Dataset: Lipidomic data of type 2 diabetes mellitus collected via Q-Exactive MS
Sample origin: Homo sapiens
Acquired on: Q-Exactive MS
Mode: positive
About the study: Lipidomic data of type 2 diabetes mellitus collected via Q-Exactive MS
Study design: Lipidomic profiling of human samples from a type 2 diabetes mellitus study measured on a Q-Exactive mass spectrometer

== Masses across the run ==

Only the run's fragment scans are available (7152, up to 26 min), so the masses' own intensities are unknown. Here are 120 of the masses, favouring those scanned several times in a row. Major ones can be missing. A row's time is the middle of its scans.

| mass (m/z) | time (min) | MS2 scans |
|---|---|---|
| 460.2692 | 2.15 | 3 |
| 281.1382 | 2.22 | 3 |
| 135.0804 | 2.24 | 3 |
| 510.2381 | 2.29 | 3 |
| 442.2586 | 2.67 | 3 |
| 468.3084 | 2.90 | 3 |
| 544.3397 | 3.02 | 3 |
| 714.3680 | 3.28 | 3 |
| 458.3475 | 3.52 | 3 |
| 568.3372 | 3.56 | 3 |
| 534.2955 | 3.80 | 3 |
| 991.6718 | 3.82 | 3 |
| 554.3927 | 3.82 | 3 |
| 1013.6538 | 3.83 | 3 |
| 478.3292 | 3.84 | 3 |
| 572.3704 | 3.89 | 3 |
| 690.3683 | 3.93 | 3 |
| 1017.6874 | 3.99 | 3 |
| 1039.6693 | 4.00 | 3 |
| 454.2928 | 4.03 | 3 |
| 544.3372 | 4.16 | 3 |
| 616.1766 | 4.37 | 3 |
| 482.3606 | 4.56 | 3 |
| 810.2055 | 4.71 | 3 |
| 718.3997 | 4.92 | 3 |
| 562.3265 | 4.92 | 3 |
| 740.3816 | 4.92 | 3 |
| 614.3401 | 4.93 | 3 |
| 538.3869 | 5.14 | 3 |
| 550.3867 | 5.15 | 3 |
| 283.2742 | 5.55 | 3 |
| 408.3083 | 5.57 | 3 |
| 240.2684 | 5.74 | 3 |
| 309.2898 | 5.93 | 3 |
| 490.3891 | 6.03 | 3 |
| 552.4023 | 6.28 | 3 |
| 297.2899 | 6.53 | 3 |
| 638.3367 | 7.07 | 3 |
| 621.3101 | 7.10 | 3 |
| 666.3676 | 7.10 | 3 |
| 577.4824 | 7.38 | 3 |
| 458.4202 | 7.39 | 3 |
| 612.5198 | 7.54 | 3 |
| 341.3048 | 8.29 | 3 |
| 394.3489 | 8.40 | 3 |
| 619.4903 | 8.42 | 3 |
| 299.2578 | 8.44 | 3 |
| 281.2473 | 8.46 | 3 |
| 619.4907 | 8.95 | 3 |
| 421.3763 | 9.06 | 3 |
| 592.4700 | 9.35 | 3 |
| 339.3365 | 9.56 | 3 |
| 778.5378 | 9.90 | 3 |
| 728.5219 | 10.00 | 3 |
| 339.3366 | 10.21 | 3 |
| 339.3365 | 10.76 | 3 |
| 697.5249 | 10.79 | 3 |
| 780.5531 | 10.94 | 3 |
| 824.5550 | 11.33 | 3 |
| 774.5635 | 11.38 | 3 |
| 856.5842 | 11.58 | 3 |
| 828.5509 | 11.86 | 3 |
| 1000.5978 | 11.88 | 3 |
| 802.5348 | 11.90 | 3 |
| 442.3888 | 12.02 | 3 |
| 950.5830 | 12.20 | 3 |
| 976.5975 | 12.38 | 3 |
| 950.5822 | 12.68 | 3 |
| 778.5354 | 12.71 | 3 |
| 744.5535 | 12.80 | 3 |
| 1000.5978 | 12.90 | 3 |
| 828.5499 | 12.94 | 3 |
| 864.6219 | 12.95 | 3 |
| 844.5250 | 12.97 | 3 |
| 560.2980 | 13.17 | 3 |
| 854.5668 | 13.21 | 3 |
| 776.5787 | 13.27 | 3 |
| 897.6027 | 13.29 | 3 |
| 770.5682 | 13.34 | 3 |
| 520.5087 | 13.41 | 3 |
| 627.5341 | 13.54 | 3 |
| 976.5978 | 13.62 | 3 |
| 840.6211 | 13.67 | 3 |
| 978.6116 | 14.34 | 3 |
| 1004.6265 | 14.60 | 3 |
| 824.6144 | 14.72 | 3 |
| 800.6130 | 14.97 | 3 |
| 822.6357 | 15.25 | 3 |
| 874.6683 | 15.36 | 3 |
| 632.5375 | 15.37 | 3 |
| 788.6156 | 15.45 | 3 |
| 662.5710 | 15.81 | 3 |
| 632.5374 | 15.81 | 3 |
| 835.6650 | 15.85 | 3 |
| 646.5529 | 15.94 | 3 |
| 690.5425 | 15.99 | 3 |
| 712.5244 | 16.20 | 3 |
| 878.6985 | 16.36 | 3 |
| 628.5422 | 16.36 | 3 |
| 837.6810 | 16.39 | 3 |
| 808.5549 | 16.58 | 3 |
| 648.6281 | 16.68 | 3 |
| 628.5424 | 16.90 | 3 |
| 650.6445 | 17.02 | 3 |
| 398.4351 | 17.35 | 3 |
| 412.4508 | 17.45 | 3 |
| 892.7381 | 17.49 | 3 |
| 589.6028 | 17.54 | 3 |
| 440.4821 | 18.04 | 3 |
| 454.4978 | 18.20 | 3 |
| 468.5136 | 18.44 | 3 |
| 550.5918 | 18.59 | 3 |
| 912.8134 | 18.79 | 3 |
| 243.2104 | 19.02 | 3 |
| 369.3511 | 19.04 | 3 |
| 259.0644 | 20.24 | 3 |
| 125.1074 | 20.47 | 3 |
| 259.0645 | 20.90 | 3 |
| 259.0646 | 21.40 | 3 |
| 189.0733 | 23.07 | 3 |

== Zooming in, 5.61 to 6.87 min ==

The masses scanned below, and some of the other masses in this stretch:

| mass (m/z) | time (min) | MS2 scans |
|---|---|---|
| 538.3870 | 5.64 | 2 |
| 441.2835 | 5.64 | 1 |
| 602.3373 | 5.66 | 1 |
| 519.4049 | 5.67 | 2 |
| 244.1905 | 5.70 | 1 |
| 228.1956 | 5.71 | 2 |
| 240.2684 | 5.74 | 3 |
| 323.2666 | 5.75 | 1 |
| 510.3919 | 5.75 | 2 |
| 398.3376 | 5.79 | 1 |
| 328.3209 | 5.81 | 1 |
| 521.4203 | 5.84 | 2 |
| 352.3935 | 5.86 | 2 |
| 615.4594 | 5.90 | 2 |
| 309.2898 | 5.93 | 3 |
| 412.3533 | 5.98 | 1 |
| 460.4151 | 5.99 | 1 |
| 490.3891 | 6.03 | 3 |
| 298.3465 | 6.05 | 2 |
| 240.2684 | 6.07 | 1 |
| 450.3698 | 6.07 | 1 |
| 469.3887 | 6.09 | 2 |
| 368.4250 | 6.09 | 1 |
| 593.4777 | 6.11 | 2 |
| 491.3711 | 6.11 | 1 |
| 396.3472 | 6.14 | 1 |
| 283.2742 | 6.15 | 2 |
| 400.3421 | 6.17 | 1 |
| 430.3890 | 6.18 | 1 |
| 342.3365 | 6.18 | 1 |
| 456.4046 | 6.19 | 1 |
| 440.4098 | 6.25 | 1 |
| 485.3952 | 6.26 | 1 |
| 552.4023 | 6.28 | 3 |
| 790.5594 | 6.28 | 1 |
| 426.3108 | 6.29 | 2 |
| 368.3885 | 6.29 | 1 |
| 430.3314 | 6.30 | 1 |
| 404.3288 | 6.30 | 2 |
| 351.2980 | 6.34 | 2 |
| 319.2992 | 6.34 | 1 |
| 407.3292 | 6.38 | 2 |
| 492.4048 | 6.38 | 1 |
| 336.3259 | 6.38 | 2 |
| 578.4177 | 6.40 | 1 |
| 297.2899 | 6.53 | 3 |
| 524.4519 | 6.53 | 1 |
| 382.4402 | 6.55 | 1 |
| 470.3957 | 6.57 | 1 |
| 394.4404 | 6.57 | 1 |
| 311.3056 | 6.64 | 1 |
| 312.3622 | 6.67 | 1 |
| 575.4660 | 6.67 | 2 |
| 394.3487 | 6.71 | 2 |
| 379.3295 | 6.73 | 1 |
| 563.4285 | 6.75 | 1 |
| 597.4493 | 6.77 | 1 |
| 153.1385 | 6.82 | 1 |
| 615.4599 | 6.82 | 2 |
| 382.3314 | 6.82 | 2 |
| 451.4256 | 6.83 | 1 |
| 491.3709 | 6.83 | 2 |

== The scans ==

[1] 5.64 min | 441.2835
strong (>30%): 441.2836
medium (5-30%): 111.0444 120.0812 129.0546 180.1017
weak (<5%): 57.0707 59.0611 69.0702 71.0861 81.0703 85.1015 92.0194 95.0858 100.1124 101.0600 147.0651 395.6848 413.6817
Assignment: Low-mass fragments fit 129.0546 C6H9O3+, 120.0812 C8H10N+, 111.0444 C6H7O2+, 101.0600 C5H9O2+, 100.1124 C6H14N+, 95.0858 C7H11+, 85.1015 C6H13+, 81.0703 C6H9+, 71.0861 C5H11+, 69.0702 C5H9+. Possible markers: 120.0812 (phenylalanine immonium). No formula scored well. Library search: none.

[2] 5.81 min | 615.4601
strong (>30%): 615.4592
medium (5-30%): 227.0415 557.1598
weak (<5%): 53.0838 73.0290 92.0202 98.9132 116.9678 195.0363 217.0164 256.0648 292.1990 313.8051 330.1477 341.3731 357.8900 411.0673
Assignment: Best ion formula, uncertain: C36H64NaO6+. A better scan would help confirm this.

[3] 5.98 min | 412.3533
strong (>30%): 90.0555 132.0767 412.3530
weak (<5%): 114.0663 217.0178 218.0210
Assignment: Formula candidates: C23H46N3O3+, score 0.78. If right, neutral C23H45N3O3, [M+H]+. Under C23H46N3O3+: assigned product ions: 132.0767 C4H10N3O2+, 114.0663 C4H8N3O+, 90.0555 C3H8NO2+. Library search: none.

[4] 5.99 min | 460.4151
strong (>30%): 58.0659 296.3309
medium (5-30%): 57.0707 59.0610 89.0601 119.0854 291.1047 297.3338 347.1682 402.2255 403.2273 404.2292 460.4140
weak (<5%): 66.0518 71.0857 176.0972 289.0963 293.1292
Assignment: Low-mass fragments fit 119.0854 C9H11+, 89.0601 C4H9O2+, 59.0610 C2H7N2+. No formula scored well. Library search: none.

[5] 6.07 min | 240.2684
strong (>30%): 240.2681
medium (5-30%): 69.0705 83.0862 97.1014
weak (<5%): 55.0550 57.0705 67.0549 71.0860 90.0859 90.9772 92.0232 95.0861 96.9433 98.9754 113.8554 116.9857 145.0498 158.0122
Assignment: Ion formula C16H34N+; adduct and structure open. Confidence 1.00.
Peak formulas, by exact mass:
- 55.0550 = C4H7+
- 57.0705 = C4H9+
- 67.0549 = C5H7+
- 69.0705 = C5H9+
- 71.0860 = C5H11+
- 83.0862 = C6H11+
- 95.0861 = C7H11+
- 97.1014 = C7H13+
- 240.2681 = C16H34N+ (precursor)

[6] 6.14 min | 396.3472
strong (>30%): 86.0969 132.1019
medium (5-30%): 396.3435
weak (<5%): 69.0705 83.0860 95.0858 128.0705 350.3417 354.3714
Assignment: C24H46NO3+; most likely C24H45NO3 as [M+H]+. No structure assigned. Confidence 0.96. Likely class: Carboxylic acids and derivatives.
Peak formulas, by exact mass:
- 69.0705 = C5H9+
- 83.0860 = C6H11+
- 86.0969 = C5H12N+
- 95.0858 = C7H11+
- 128.0705 = C6H10NO2+
- 132.1019 = C6H14NO2+
- 350.3417 = C23H44NO+ (loss of CH2O2)
- 396.3435 = C24H46NO3+ (precursor)

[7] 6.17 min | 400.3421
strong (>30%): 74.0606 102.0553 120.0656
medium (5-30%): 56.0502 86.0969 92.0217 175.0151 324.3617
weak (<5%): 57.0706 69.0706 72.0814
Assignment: Ion formula C23H46NO4+; adduct and structure open. Confidence 1.00. Likely class: Carboxylic acids and derivatives.
Peak formulas, by exact mass:
- 56.0502 = C3H6N+
- 57.0706 = C4H9+
- 74.0606 = C3H8NO+
- 86.0969 = C5H12N+
- 102.0553 = C4H8NO2+
- 120.0656 = C4H10NO3+

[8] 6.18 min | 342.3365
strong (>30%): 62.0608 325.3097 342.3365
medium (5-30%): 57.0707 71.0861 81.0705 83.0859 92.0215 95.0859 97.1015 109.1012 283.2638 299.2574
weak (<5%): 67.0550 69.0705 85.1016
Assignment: Lipid: NAE 19:0 (C21H43NO2, [M+H]+).
Peak formulas, by exact mass:
- 57.0707 = C4H9+
- 62.0608 = C2H8NO+
- 67.0550 = C5H7+
- 69.0705 = C5H9+
- 71.0861 = C5H11+
- 81.0705 = C6H9+
- 83.0859 = C6H11+
- 95.0859 = C7H11+
- 97.1015 = C7H13+
- 109.1012 = C8H13+
- 283.2638 = C18H35O2+ (loss of C3H9N)
- 342.3365 = C21H44NO2+ (precursor)

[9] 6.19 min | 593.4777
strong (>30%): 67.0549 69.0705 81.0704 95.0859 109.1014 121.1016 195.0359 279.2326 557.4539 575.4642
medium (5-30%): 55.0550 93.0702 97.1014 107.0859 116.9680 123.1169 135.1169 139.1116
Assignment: Best ion formula, uncertain: C36H65O6+. Confidence 0.76.
Peak formulas, by exact mass:
- 55.0550 = C4H7+
- 67.0549 = C5H7+
- 69.0705 = C5H9+
- 81.0704 = C6H9+
- 93.0702 = C7H9+
- 95.0859 = C7H11+
- 97.1014 = C7H13+
- 107.0859 = C8H11+
- 109.1014 = C8H13+
- 121.1016 = C9H13+
- 123.1169 = C9H15+
- 135.1169 = C10H15+
- 139.1116 = C9H15O+
- 279.2326 = C18H31O2+

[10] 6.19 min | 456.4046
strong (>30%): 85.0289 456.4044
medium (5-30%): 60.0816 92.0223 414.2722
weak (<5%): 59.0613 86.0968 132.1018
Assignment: Ion formula C27H54NO4+; adduct and structure open. Confidence 1.00. Likely class: Fatty Acyls.
Peak formulas, by exact mass:
- 60.0816 = C3H10N+
- 85.0289 = C4H5O2+
- 456.4044 = C27H54NO4+ (precursor)

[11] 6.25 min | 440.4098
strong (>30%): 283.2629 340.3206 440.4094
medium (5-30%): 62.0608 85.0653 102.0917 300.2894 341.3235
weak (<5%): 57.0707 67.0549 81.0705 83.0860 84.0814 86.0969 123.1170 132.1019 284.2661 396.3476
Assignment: C27H54NO3+; most likely C27H53NO3 as [M+H]+. No structure assigned. Confidence 0.97. Likely class: Fatty Acyls.
Peak formulas, by exact mass:
- 57.0707 = C4H9+
- 62.0608 = C2H8NO+
- 67.0549 = C5H7+
- 81.0705 = C6H9+
- 83.0860 = C6H11+
- 84.0814 = C5H10N+
- 85.0653 = C5H9O+
- 86.0969 = C5H12N+
- 102.0917 = C5H12NO+
- 123.1170 = C9H15+
- 132.1019 = C6H14NO2+
- 283.2629 = C18H35O2+
- 300.2894 = C18H38NO2+
- 340.3206 = C21H42NO2+
- 396.3476 = C24H46NO3+ (loss of C3H8)
- 440.4094 = C27H54NO3+ (precursor)
Candidates for C27H53NO3 [M+H]+, with the chance of each:
- 20% CCCCCCCCCCCCCCCC(=O)OCCN1C(C)(C)CC(O)CC1(C)C (in silico)
- 80% other

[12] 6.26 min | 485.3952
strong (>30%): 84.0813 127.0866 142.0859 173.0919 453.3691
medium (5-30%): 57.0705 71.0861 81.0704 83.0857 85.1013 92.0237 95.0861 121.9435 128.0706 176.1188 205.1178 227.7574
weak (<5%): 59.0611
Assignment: C27H53N2O5+; most likely C27H52N2O5 as [M+H]+. No structure assigned. Confidence 0.97. Likely class: Carboxylic acids and derivatives.
Peak formulas, by exact mass:
- 57.0705 = C4H9+
- 59.0611 = C2H7N2+
- 71.0861 = C5H11+
- 81.0704 = C6H9+
- 83.0857 = C6H11+
- 84.0813 = C5H10N+
- 85.1013 = C6H13+
- 95.0861 = C7H11+
- 127.0866 = C6H11N2O+
- 128.0706 = C6H10NO2+
- 142.0859 = C7H12NO2+
- 173.0919 = C7H13N2O3+
- 453.3691 = C26H49N2O4+ (loss of CH4O)

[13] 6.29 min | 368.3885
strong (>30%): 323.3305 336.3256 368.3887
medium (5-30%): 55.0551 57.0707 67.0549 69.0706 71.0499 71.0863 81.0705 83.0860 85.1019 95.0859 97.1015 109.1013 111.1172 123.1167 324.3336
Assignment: Ion formula C24H50NO+; adduct and structure open. Confidence 0.92.
Peak formulas, by exact mass:
- 55.0551 = C4H7+
- 57.0707 = C4H9+
- 67.0549 = C5H7+
- 69.0706 = C5H9+
- 71.0499 = C4H7O+
- 71.0863 = C5H11+
- 81.0705 = C6H9+
- 83.0860 = C6H11+
- 85.1019 = C6H13+
- 95.0859 = C7H11+
- 97.1015 = C7H13+
- 109.1013 = C8H13+
- 111.1172 = C8H15+
- 123.1167 = C9H15+
- 323.3305 = C22H43O+ (loss of C2H7N)
- 368.3887 = C24H50NO+ (precursor)

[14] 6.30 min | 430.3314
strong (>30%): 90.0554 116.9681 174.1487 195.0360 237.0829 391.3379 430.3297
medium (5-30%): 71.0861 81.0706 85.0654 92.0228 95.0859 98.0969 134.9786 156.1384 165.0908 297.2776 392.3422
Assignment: Best ion formula, uncertain: C27H44NO3+.

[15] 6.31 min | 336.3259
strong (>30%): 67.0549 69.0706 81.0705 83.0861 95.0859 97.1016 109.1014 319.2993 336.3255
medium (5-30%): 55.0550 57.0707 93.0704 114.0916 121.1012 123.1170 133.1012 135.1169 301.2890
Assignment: Ion formula C22H42NO+; adduct and structure open. Confidence 0.99.
Peak formulas, by exact mass:
- 55.0550 = C4H7+
- 57.0707 = C4H9+
- 67.0549 = C5H7+
- 69.0706 = C5H9+
- 81.0705 = C6H9+
- 83.0861 = C6H11+
- 93.0704 = C7H9+
- 95.0859 = C7H11+
- 97.1016 = C7H13+
- 109.1014 = C8H13+
- 114.0916 = C6H12NO+
- 121.1012 = C9H13+
- 123.1170 = C9H15+
- 133.1012 = C10H13+
- 135.1169 = C10H15+
- 301.2890 = C22H37+ (loss of H2O + NH3)
- 319.2993 = C22H39O+ (loss of NH3)
- 336.3255 = C22H42NO+ (precursor)

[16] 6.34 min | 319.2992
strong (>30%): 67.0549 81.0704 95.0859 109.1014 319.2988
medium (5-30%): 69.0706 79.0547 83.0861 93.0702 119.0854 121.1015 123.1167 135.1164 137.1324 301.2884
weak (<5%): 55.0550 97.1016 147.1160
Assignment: Ion formula C22H39O+; adduct and structure open. Confidence 1.00. Likely class: Fatty Acyls.
Peak formulas, by exact mass:
- 55.0550 = C4H7+
- 67.0549 = C5H7+
- 69.0706 = C5H9+
- 79.0547 = C6H7+
- 81.0704 = C6H9+
- 83.0861 = C6H11+
- 93.0702 = C7H9+
- 95.0859 = C7H11+
- 97.1016 = C7H13+
- 109.1014 = C8H13+
- 119.0854 = C9H11+
- 121.1015 = C9H13+
- 123.1167 = C9H15+
- 135.1164 = C10H15+
- 137.1324 = C10H17+
- 319.2988 = C22H39O+ (precursor)

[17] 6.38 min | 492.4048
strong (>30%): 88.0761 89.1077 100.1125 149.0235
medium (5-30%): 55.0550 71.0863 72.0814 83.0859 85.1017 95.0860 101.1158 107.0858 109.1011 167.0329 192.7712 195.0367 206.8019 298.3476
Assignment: Best ion formula, uncertain: C30H54NO4+. The call may need more than this one scan. Confidence 0.59.
Peak formulas, by exact mass:
- 55.0550 = C4H7+
- 71.0863 = C5H11+
- 83.0859 = C6H11+
- 85.1017 = C6H13+
- 95.0860 = C7H11+
- 107.0858 = C8H11+
- 109.1011 = C8H13+
- 149.0235 = C8H5O3+
- 298.3476 = C20H44N+

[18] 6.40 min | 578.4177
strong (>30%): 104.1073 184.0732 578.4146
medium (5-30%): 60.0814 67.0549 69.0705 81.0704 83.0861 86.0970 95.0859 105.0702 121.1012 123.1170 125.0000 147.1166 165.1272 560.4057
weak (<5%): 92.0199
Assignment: Level 3: LPC 22:1 | C30H60NO7P | [M+H]+.
Peak formulas, by exact mass:
- 60.0814 = C3H10N+
- 67.0549 = C5H7+
- 69.0705 = C5H9+
- 81.0704 = C6H9+
- 83.0861 = C6H11+
- 86.0970 = C5H12N+
- 95.0859 = C7H11+
- 104.1073 = C5H14NO+
- 105.0702 = C8H9+
- 121.1012 = C9H13+
- 123.1170 = C9H15+
- 125.0000 = C2H6O4P+
- 147.1166 = C11H15+
- 165.1272 = C11H17O+
- 184.0732 = C5H15NO4P+
- 578.4146 = C30H61NO7P+ (precursor)

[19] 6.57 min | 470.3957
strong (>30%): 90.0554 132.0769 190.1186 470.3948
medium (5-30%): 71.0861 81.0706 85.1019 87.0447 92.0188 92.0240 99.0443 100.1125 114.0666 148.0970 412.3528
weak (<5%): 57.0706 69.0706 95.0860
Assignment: Low-mass fragments fit 148.0970 C6H14NO3+, 114.0666 C4H8N3O+, 100.1125 C6H14N+, 99.0443 C5H7O2+, 95.0860 C7H11+, 92.0240 C4H2N3+, 90.0554 C3H8NO2+, 87.0447 C4H7O2+, 85.1019 C6H13+, 81.0706 C6H9+, 71.0861 C5H11+, 69.0706 C5H9+. No formula scored well. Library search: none.

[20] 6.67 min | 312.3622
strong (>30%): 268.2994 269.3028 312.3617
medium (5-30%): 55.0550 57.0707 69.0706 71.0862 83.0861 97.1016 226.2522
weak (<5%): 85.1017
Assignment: Ion formula C21H46N+; adduct and structure open.

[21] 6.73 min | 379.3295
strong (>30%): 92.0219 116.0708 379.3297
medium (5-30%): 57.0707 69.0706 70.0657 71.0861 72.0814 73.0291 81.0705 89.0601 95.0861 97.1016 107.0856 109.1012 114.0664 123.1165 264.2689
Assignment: Low-mass fragments fit 116.0708 C5H10NO2+, 114.0664 C4H8N3O+, 109.1012 C8H13+, 107.0856 C8H11+, 97.1016 C7H13+, 95.0861 C7H11+, 89.0601 C4H9O2+, 81.0705 C6H9+, 73.0291 C3H5O2+, 72.0814 C4H10N+, 71.0861 C5H11+, 70.0657 C4H8N+, 69.0706 C5H9+. Possible markers: 89.0601 (polyethylene glycol unit), 70.0657 (proline immonium). No formula scored well. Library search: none.

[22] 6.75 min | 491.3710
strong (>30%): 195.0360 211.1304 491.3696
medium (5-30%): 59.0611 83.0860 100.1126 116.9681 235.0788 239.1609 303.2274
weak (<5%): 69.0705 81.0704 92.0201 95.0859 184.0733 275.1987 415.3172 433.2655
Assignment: Best ion formula, uncertain: C28H52NaO5+. Another ion of the same compound would help confirm this.

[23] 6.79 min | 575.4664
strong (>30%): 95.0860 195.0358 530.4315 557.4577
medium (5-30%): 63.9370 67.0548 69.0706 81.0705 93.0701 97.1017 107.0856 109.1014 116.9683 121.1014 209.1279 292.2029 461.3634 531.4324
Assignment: Ion formula C36H63O5+; adduct and structure open. A better scan would help confirm this. Confidence 0.92.
Peak formulas, by exact mass:
- 67.0548 = C5H7+
- 69.0706 = C5H9+
- 81.0705 = C6H9+
- 93.0701 = C7H9+
- 95.0860 = C7H11+
- 97.1017 = C7H13+
- 107.0856 = C8H11+
- 109.1014 = C8H13+
- 121.1014 = C9H13+
- 461.3634 = C29H49O4+
- 557.4577 = C36H61O4+ (loss of H2O)

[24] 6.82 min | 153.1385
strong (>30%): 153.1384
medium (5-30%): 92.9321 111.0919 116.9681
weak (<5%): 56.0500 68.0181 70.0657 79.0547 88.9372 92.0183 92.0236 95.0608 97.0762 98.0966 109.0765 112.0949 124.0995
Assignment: Ion formula C9H17N2+; adduct and structure open.

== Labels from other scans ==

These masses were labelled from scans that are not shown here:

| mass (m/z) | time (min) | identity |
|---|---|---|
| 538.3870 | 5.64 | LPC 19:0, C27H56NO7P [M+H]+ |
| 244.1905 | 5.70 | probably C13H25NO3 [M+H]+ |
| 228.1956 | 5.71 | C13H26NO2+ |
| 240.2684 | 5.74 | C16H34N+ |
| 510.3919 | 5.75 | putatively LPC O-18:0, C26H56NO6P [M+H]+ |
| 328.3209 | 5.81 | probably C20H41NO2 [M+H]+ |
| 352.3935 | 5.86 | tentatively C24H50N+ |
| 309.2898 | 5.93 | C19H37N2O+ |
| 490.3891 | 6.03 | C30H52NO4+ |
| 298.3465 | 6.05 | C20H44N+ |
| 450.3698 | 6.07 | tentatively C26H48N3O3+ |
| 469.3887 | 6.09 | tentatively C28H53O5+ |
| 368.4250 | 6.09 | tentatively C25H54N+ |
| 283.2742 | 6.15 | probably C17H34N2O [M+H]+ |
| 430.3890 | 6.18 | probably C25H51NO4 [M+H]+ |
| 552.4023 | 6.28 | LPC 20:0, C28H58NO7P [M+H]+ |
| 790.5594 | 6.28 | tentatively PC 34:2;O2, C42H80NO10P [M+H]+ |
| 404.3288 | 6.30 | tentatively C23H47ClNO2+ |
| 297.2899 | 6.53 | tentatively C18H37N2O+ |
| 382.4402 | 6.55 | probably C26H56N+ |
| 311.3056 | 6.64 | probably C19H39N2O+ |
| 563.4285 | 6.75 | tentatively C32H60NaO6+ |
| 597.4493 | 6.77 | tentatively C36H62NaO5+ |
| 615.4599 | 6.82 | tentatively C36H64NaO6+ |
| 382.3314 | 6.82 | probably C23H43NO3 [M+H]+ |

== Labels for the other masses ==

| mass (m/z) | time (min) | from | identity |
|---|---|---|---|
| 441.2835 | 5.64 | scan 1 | no label |
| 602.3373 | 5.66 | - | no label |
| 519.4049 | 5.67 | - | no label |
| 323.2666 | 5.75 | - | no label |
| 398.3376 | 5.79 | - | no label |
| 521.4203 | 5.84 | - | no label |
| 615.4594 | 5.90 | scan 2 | tentatively C36H64NaO6+ |
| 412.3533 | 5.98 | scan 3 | no label |
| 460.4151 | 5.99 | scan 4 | no label |
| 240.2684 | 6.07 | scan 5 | C16H34N+ |
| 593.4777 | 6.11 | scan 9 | tentatively C36H65O6+ |
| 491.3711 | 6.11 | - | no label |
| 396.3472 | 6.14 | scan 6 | probably C24H45NO3 [M+H]+ |
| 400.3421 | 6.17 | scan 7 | C23H46NO4+ |
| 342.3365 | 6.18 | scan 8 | NAE 19:0, C21H43NO2 [M+H]+ |
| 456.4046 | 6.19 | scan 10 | C27H54NO4+ |
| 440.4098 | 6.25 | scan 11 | probably C27H53NO3 [M+H]+ |
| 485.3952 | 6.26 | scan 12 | probably C27H52N2O5 [M+H]+ |
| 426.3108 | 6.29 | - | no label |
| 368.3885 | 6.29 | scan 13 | C24H50NO+ |
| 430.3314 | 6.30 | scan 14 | tentatively C27H44NO3+ |
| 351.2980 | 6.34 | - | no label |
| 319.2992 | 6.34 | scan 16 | C22H39O+ |
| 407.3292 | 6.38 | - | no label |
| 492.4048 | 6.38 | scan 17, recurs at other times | tentatively C30H54NO4+ (perhaps background, or a peak's tail) |
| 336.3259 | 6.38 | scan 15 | C22H42NO+ |
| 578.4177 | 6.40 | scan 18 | LPC 22:1, C30H60NO7P [M+H]+ |
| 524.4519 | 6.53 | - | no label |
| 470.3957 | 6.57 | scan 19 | no label |
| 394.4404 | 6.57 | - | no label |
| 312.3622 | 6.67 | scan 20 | probably C21H46N+ |
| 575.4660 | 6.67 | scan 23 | probably C36H63O5+ |
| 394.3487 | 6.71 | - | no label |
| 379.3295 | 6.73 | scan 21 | no label |
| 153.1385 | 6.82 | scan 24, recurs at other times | probably C9H17N2+ (perhaps background, or a peak's tail) |
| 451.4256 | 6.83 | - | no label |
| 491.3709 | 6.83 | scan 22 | tentatively C28H52NaO5+ |